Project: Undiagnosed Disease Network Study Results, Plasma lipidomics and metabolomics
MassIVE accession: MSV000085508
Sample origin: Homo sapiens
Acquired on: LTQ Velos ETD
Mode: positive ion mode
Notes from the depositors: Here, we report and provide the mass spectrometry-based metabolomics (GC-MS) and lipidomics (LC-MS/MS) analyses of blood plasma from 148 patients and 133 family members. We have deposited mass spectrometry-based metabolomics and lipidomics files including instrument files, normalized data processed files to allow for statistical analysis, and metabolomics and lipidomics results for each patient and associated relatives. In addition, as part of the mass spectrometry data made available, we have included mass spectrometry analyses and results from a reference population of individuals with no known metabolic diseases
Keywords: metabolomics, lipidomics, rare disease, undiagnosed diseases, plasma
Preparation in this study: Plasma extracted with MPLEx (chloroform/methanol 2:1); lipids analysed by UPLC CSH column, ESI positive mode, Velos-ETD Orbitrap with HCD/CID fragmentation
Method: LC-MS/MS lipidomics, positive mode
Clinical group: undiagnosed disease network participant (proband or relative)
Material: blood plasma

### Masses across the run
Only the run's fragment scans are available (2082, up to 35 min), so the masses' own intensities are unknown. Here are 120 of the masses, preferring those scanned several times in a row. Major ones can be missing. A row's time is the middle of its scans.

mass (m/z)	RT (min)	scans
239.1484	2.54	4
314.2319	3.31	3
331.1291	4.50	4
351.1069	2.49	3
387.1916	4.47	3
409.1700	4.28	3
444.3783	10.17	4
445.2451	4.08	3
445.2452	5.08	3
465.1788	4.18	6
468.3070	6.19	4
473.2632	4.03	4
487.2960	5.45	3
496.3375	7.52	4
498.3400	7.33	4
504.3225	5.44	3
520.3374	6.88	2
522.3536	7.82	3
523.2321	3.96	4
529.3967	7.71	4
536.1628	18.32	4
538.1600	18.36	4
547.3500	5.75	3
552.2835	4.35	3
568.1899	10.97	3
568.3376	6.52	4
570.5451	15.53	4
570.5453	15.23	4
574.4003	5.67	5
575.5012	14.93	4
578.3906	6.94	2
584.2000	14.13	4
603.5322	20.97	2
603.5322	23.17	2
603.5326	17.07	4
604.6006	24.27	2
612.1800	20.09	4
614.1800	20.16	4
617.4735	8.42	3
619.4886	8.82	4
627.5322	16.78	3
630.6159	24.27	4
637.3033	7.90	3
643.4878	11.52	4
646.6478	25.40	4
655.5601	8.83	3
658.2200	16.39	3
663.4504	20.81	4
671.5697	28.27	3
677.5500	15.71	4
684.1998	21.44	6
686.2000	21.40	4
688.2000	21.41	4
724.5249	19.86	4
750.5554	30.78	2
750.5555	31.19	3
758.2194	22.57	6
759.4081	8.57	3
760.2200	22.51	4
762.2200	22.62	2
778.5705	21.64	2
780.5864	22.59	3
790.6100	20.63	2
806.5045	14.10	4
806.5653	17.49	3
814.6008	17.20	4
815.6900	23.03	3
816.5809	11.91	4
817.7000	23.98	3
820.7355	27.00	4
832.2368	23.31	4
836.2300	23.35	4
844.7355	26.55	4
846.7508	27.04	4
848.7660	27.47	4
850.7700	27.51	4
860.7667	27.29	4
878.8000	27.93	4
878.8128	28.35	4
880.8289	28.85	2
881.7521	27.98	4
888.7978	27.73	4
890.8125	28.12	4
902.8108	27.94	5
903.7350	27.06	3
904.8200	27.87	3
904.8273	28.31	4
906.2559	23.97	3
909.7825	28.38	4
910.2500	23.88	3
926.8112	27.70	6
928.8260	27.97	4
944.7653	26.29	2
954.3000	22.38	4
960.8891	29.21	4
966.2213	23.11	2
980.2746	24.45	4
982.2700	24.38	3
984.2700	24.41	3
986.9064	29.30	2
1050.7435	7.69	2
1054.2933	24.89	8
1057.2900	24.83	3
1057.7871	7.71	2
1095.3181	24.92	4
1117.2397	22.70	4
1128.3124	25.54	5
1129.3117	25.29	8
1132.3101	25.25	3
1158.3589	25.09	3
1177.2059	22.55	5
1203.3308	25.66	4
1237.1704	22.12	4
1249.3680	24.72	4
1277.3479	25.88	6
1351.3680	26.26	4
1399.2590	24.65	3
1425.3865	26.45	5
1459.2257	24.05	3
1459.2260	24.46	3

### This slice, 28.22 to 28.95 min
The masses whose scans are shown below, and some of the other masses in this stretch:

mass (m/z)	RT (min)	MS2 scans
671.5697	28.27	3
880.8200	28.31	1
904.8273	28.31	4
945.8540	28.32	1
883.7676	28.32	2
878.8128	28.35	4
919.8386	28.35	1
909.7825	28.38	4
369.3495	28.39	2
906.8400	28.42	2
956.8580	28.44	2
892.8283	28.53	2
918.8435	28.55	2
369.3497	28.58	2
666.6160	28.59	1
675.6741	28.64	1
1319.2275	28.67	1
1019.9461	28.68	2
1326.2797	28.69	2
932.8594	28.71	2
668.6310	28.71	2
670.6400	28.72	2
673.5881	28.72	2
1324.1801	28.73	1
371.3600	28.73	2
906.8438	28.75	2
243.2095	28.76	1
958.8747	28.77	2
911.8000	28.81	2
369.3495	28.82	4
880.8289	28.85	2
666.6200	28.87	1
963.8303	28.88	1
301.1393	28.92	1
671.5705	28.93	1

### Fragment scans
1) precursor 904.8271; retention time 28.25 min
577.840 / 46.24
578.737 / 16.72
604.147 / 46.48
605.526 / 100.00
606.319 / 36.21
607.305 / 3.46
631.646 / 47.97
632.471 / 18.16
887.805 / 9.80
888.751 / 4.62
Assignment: Tentative composition C57H110NO6+. Much of the strong signal is not assigned to this ion.

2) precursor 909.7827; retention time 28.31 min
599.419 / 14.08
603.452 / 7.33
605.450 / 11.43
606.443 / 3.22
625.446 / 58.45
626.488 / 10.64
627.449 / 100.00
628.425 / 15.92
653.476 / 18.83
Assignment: Composition C57H106NaO6+; not identified further. A better scan would help confirm this.

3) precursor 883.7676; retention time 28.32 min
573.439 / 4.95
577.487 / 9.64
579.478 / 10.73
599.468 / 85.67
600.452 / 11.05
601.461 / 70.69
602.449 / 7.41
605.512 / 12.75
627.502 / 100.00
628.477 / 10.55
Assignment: Composition C55H104NaO6+; not identified further. A better scan would help confirm this.

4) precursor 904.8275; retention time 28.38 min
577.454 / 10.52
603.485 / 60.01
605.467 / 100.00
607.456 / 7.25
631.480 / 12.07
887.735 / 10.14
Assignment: Tentative composition C57H110NO6+. A better scan would help confirm this. Much of the strong signal is not assigned to this ion.

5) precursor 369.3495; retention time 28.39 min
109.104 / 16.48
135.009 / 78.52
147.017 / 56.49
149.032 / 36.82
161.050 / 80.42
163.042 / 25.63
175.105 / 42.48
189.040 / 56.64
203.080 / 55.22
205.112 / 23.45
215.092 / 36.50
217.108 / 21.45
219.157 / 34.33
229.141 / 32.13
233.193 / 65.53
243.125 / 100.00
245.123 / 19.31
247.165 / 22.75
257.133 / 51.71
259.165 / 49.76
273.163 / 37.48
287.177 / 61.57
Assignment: Composition C27H45+; not identified further. A better scan would help confirm this. Much of the strong signal is not assigned to this ion.

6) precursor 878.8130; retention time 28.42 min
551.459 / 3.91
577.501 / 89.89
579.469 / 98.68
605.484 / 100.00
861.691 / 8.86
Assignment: Composition C55H108NO6+; not identified further. A better scan would help confirm this. Much of the strong signal is not assigned to this ion.

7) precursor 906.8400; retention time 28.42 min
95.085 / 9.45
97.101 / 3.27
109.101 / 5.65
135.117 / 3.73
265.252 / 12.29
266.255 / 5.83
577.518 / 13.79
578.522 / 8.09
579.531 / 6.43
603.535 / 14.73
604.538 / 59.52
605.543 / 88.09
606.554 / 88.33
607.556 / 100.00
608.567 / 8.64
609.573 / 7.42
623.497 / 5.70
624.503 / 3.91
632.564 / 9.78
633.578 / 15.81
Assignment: Tentative composition C57H110NO6+. What was isolated is the M+2 isotope of that ion.

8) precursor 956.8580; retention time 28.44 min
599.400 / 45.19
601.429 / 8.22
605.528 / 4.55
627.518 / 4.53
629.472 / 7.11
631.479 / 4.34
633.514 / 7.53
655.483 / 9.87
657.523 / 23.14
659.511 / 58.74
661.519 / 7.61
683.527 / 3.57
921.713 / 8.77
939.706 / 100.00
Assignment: Tentative composition C61H114NO6+. Much of the strong signal is not assigned to this ion.

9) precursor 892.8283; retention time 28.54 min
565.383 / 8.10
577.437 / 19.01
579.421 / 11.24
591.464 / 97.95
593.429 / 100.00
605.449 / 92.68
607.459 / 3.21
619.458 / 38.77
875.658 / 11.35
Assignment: Tentative composition C56H110NO6+. Much of the strong signal is not assigned to this ion.

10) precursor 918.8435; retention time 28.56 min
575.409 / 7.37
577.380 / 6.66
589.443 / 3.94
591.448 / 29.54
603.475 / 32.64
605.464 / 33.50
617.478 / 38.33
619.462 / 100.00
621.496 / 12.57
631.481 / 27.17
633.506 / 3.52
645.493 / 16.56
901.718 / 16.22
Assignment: Tentative composition C58H112NO6+. Much of the strong signal is not assigned to this ion.

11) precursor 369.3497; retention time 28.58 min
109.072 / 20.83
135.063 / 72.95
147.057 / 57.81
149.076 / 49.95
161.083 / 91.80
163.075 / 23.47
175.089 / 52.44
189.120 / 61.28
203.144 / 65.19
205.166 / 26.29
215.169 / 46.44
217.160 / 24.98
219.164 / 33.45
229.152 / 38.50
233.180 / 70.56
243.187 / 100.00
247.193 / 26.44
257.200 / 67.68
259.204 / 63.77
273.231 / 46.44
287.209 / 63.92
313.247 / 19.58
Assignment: Composition C27H45+; not identified further. A better scan would help confirm this. Much of the strong signal is not assigned to this ion.

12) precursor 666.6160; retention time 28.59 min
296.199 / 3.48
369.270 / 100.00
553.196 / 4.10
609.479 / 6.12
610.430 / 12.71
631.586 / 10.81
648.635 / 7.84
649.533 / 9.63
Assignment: Composition C45H80NO2+; not identified further. A better scan would help confirm this.

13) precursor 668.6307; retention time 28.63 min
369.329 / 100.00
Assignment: Tentative composition C45H82NO2+. A better scan would help confirm this. Much of the strong signal is not assigned to this ion.

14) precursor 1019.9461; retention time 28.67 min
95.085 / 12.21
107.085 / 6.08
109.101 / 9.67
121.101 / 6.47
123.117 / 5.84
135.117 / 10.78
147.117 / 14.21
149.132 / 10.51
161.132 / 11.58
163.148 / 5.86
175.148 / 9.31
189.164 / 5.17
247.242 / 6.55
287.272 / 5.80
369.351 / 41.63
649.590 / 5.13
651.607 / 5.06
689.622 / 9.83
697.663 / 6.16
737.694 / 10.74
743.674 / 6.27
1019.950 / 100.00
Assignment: Ion C72H123O2+, likely [M+H]+ of C72H122O2; structure open. A better scan would help confirm this. Confidence 0.71.
Chance of each structure for C72H122O2 [M+H]+:
- CC(C)CCCC(C)C1CCC2C3CC=C4CC(CCCCCCCCC=CCCCCCCCC(=O)OC5CCC6(C)C(=CCC7C6CCC6(C)C(C(C)CCCC(C)C)CCC76)C5)CCC4(C)C3CCC12C 0.25
- something else 0.75
Peak formulas, by exact mass:
- m/z 1019.950 C72H123O2+ (precursor)
- m/z 737.694 C54H89+
- m/z 697.663 C51H85+
- m/z 689.622 C48H81O2+
- m/z 651.607 C45H79O2+
- m/z 649.590 C45H77O2+
- m/z 369.351 C27H45+
- m/z 287.272 C21H35+
- m/z 247.242 C18H31+
- m/z 189.164 C14H21+
- m/z 175.148 C13H19+
- m/z 163.148 C12H19+
- m/z 161.132 C12H17+
- m/z 149.132 C11H17+
- m/z 147.117 C11H15+
- m/z 135.117 C10H15+
- m/z 123.117 C9H15+
- m/z 121.101 C9H13+
- m/z 109.101 C8H13+
- m/z 107.085 C8H11+
- m/z 95.085 C7H11+

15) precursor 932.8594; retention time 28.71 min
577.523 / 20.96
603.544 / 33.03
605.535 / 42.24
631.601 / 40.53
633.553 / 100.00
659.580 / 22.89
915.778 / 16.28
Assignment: Composition C59H114NO6+; not identified further. Confidence 0.91.
Peak formulas, by exact mass:
- m/z 659.580 C42H77NO4+•
- m/z 631.601 C42H79O3+
- m/z 605.535 C38H71NO4+•

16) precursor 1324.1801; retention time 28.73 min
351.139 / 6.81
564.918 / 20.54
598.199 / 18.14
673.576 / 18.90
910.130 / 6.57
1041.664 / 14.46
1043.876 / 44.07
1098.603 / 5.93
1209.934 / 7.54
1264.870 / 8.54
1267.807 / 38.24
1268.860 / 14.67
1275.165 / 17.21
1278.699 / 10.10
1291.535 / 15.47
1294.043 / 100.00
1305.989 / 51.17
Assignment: Tentative composition C90H156NaO4+. This ion alone may not settle the call.

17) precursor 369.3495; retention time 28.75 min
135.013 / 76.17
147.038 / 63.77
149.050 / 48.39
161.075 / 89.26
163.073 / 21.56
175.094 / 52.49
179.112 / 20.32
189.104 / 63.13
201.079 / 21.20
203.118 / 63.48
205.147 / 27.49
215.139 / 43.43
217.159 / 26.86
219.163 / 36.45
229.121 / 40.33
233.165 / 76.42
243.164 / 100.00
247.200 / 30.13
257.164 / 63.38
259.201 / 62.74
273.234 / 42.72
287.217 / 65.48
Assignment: Composition C27H45+; not identified further. A better scan would help confirm this. Much of the strong signal is not assigned to this ion.

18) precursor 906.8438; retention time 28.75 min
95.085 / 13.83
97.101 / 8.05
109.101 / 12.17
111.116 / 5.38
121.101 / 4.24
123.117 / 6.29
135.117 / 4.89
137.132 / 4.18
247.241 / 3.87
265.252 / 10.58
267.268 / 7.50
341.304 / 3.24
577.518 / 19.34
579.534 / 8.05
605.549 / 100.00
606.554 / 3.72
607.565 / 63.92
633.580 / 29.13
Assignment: Level 3: TG 54:1 | C57H108O6 | [M+NH4]+.
Peak formulas, by exact mass:
- m/z 633.580 C41H77O4+
- m/z 607.565 C39H75O4+
- m/z 605.549 C39H73O4+
- m/z 579.534 C37H71O4+
- m/z 577.518 C37H69O4+
- m/z 267.268 C18H35O+
- m/z 265.252 C18H33O+
- m/z 137.132 C10H17+
- m/z 135.117 C10H15+
- m/z 123.117 C9H15+
- m/z 121.101 C9H13+
- m/z 111.116 C8H15+
- m/z 109.101 C8H13+
- m/z 97.101 C7H13+
- m/z 95.085 C7H11+

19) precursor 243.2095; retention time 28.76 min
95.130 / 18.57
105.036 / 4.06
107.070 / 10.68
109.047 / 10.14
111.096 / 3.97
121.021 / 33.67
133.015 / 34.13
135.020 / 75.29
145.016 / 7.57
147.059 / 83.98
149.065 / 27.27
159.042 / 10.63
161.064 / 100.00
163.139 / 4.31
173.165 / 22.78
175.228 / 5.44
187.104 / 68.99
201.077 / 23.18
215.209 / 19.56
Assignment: Composition C18H27+; not identified further. A better scan would help confirm this. Much of the strong signal is not assigned to this ion.

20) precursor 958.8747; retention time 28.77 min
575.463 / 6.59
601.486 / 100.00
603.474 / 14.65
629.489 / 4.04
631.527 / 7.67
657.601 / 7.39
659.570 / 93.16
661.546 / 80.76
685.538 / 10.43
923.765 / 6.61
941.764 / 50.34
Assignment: Tentative composition C61H116NO6+. Much of the strong signal is not assigned to this ion.

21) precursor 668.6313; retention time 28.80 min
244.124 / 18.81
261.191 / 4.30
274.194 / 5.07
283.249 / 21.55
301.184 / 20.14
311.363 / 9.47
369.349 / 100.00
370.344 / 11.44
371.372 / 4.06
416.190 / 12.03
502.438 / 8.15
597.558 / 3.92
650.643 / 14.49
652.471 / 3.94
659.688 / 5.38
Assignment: Composition C45H82NO2+; not identified further.

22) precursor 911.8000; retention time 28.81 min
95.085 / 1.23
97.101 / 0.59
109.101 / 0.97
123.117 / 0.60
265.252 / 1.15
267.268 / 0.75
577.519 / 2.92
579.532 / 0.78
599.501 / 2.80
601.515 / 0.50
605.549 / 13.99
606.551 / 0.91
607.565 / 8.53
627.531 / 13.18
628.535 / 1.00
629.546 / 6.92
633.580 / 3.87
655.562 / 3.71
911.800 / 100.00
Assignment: Elutes with scan 18, and the two masses fit one molecule, C57H108O6, as [M+NH4]+ there and [M+Na]+ here. The ion is then C57H108NaO6+.
Peak formulas, by exact mass:
- m/z 911.800 C57H108NaO6+ (precursor)
- m/z 655.562 C41H76NaO4+
- m/z 627.531 C39H72NaO4+
- m/z 607.565 C39H75O4+
- m/z 599.501 C37H68NaO4+
- m/z 577.519 C37H69O4+
- m/z 267.268 C18H35O+
- m/z 265.252 C18H33O+
- m/z 123.117 C9H15+
- m/z 109.101 C8H13+
- m/z 97.101 C7H13+
- m/z 95.085 C7H11+

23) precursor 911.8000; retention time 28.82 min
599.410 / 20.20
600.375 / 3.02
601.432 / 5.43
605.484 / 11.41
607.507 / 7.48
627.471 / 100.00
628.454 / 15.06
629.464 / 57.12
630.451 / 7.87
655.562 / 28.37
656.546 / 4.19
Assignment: Elutes with scan 18, and the two masses fit one molecule, C57H108O6, as [M+NH4]+ there and [M+Na]+ here. So this ion is probably C57H108NaO6+.

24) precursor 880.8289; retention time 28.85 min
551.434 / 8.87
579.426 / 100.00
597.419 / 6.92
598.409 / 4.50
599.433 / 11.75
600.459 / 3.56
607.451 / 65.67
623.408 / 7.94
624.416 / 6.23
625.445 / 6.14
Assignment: Tentative composition C55H110NO6+. Much of the strong signal is not assigned to this ion.

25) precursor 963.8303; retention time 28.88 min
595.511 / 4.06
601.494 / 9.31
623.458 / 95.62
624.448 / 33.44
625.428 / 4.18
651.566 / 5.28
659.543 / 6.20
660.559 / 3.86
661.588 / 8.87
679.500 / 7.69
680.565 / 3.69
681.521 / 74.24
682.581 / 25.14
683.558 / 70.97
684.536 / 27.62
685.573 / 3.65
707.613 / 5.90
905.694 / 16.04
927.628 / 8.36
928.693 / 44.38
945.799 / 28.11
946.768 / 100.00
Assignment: Tentative composition C61H112NaO6+. This ion alone may not settle the call.

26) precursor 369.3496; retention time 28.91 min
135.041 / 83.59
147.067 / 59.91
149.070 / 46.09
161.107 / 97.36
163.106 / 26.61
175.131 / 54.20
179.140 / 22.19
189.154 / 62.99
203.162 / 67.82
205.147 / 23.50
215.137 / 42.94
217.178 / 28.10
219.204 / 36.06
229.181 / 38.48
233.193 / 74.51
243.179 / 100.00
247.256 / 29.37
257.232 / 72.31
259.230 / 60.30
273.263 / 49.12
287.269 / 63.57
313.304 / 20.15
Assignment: Tentative composition C27H45+. A better scan would help confirm this. Much of the strong signal is not assigned to this ion.

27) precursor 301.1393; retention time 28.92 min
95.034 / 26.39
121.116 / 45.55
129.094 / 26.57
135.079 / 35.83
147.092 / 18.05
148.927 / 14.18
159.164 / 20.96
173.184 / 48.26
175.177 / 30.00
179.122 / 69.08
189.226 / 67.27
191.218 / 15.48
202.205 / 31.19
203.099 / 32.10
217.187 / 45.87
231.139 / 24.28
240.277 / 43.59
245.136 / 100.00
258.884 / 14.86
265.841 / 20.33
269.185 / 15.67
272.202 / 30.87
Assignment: Tentative composition C16H22NaO4+. A better scan would help confirm this.

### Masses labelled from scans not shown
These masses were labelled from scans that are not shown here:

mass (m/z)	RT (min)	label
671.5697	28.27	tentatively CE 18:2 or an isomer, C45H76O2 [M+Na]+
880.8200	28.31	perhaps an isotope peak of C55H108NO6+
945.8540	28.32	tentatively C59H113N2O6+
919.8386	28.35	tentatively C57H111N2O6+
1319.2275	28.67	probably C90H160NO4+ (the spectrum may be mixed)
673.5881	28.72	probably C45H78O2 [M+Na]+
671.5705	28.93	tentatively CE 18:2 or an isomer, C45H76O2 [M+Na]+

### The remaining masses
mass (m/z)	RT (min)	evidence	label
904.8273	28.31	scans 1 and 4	tentatively C57H110NO6+ (the spectrum may be mixed)
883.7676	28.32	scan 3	probably C55H104NaO6+
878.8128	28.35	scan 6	probably C55H108NO6+ (the spectrum may be mixed)
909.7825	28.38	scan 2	probably C57H106NaO6+
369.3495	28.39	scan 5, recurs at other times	probably C27H45+ (the spectrum may be mixed) (perhaps background, or a peak's tail)
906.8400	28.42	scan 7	perhaps an isotope peak of C57H110NO6+
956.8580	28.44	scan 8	tentatively C61H114NO6+ (the spectrum may be mixed)
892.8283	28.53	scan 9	tentatively C56H110NO6+ (the spectrum may be mixed)
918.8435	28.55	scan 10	tentatively C58H112NO6+ (the spectrum may be mixed)
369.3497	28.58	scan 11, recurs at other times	probably C27H45+ (the spectrum may be mixed) (perhaps background, or a peak's tail)
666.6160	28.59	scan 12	probably C45H80NO2+
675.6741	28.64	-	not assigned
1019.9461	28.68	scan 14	probably C72H122O2 [M+H]+
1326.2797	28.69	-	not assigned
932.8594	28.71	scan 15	C59H114NO6+
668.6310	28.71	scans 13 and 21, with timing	probably [M+NH4]+ of the molecule that gives 673.5881 (C45H78O2)
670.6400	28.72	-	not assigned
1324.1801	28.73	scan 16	tentatively C90H156NaO4+
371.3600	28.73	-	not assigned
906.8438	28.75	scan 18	TG 54:1, C57H108O6 [M+NH4]+
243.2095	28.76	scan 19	probably C18H27+ (the spectrum may be mixed)
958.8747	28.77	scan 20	tentatively C61H116NO6+ (the spectrum may be mixed)
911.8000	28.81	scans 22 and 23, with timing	probably [M+Na]+ of the molecule that gives 906.8438 (TG 54:1)
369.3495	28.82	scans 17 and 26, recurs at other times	probably C27H45+ (the spectrum may be mixed) (perhaps background, or a peak's tail)
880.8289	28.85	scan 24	tentatively C55H110NO6+ (the spectrum may be mixed)
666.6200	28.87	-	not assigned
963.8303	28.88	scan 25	tentatively C61H112NaO6+
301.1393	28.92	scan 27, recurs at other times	tentatively C16H22NaO4+ (perhaps background, or a peak's tail)

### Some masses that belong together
- At 28.72 min, 2 masses probably come from one molecule, C45H78O2: 673.5881 [M+Na]+ and 668.6310 [M+NH4]+.
- At 28.75 min, 2 masses probably come from one molecule, TG 54:1 (C57H108O6): 906.8438 [M+NH4]+ and 911.8000 [M+Na]+.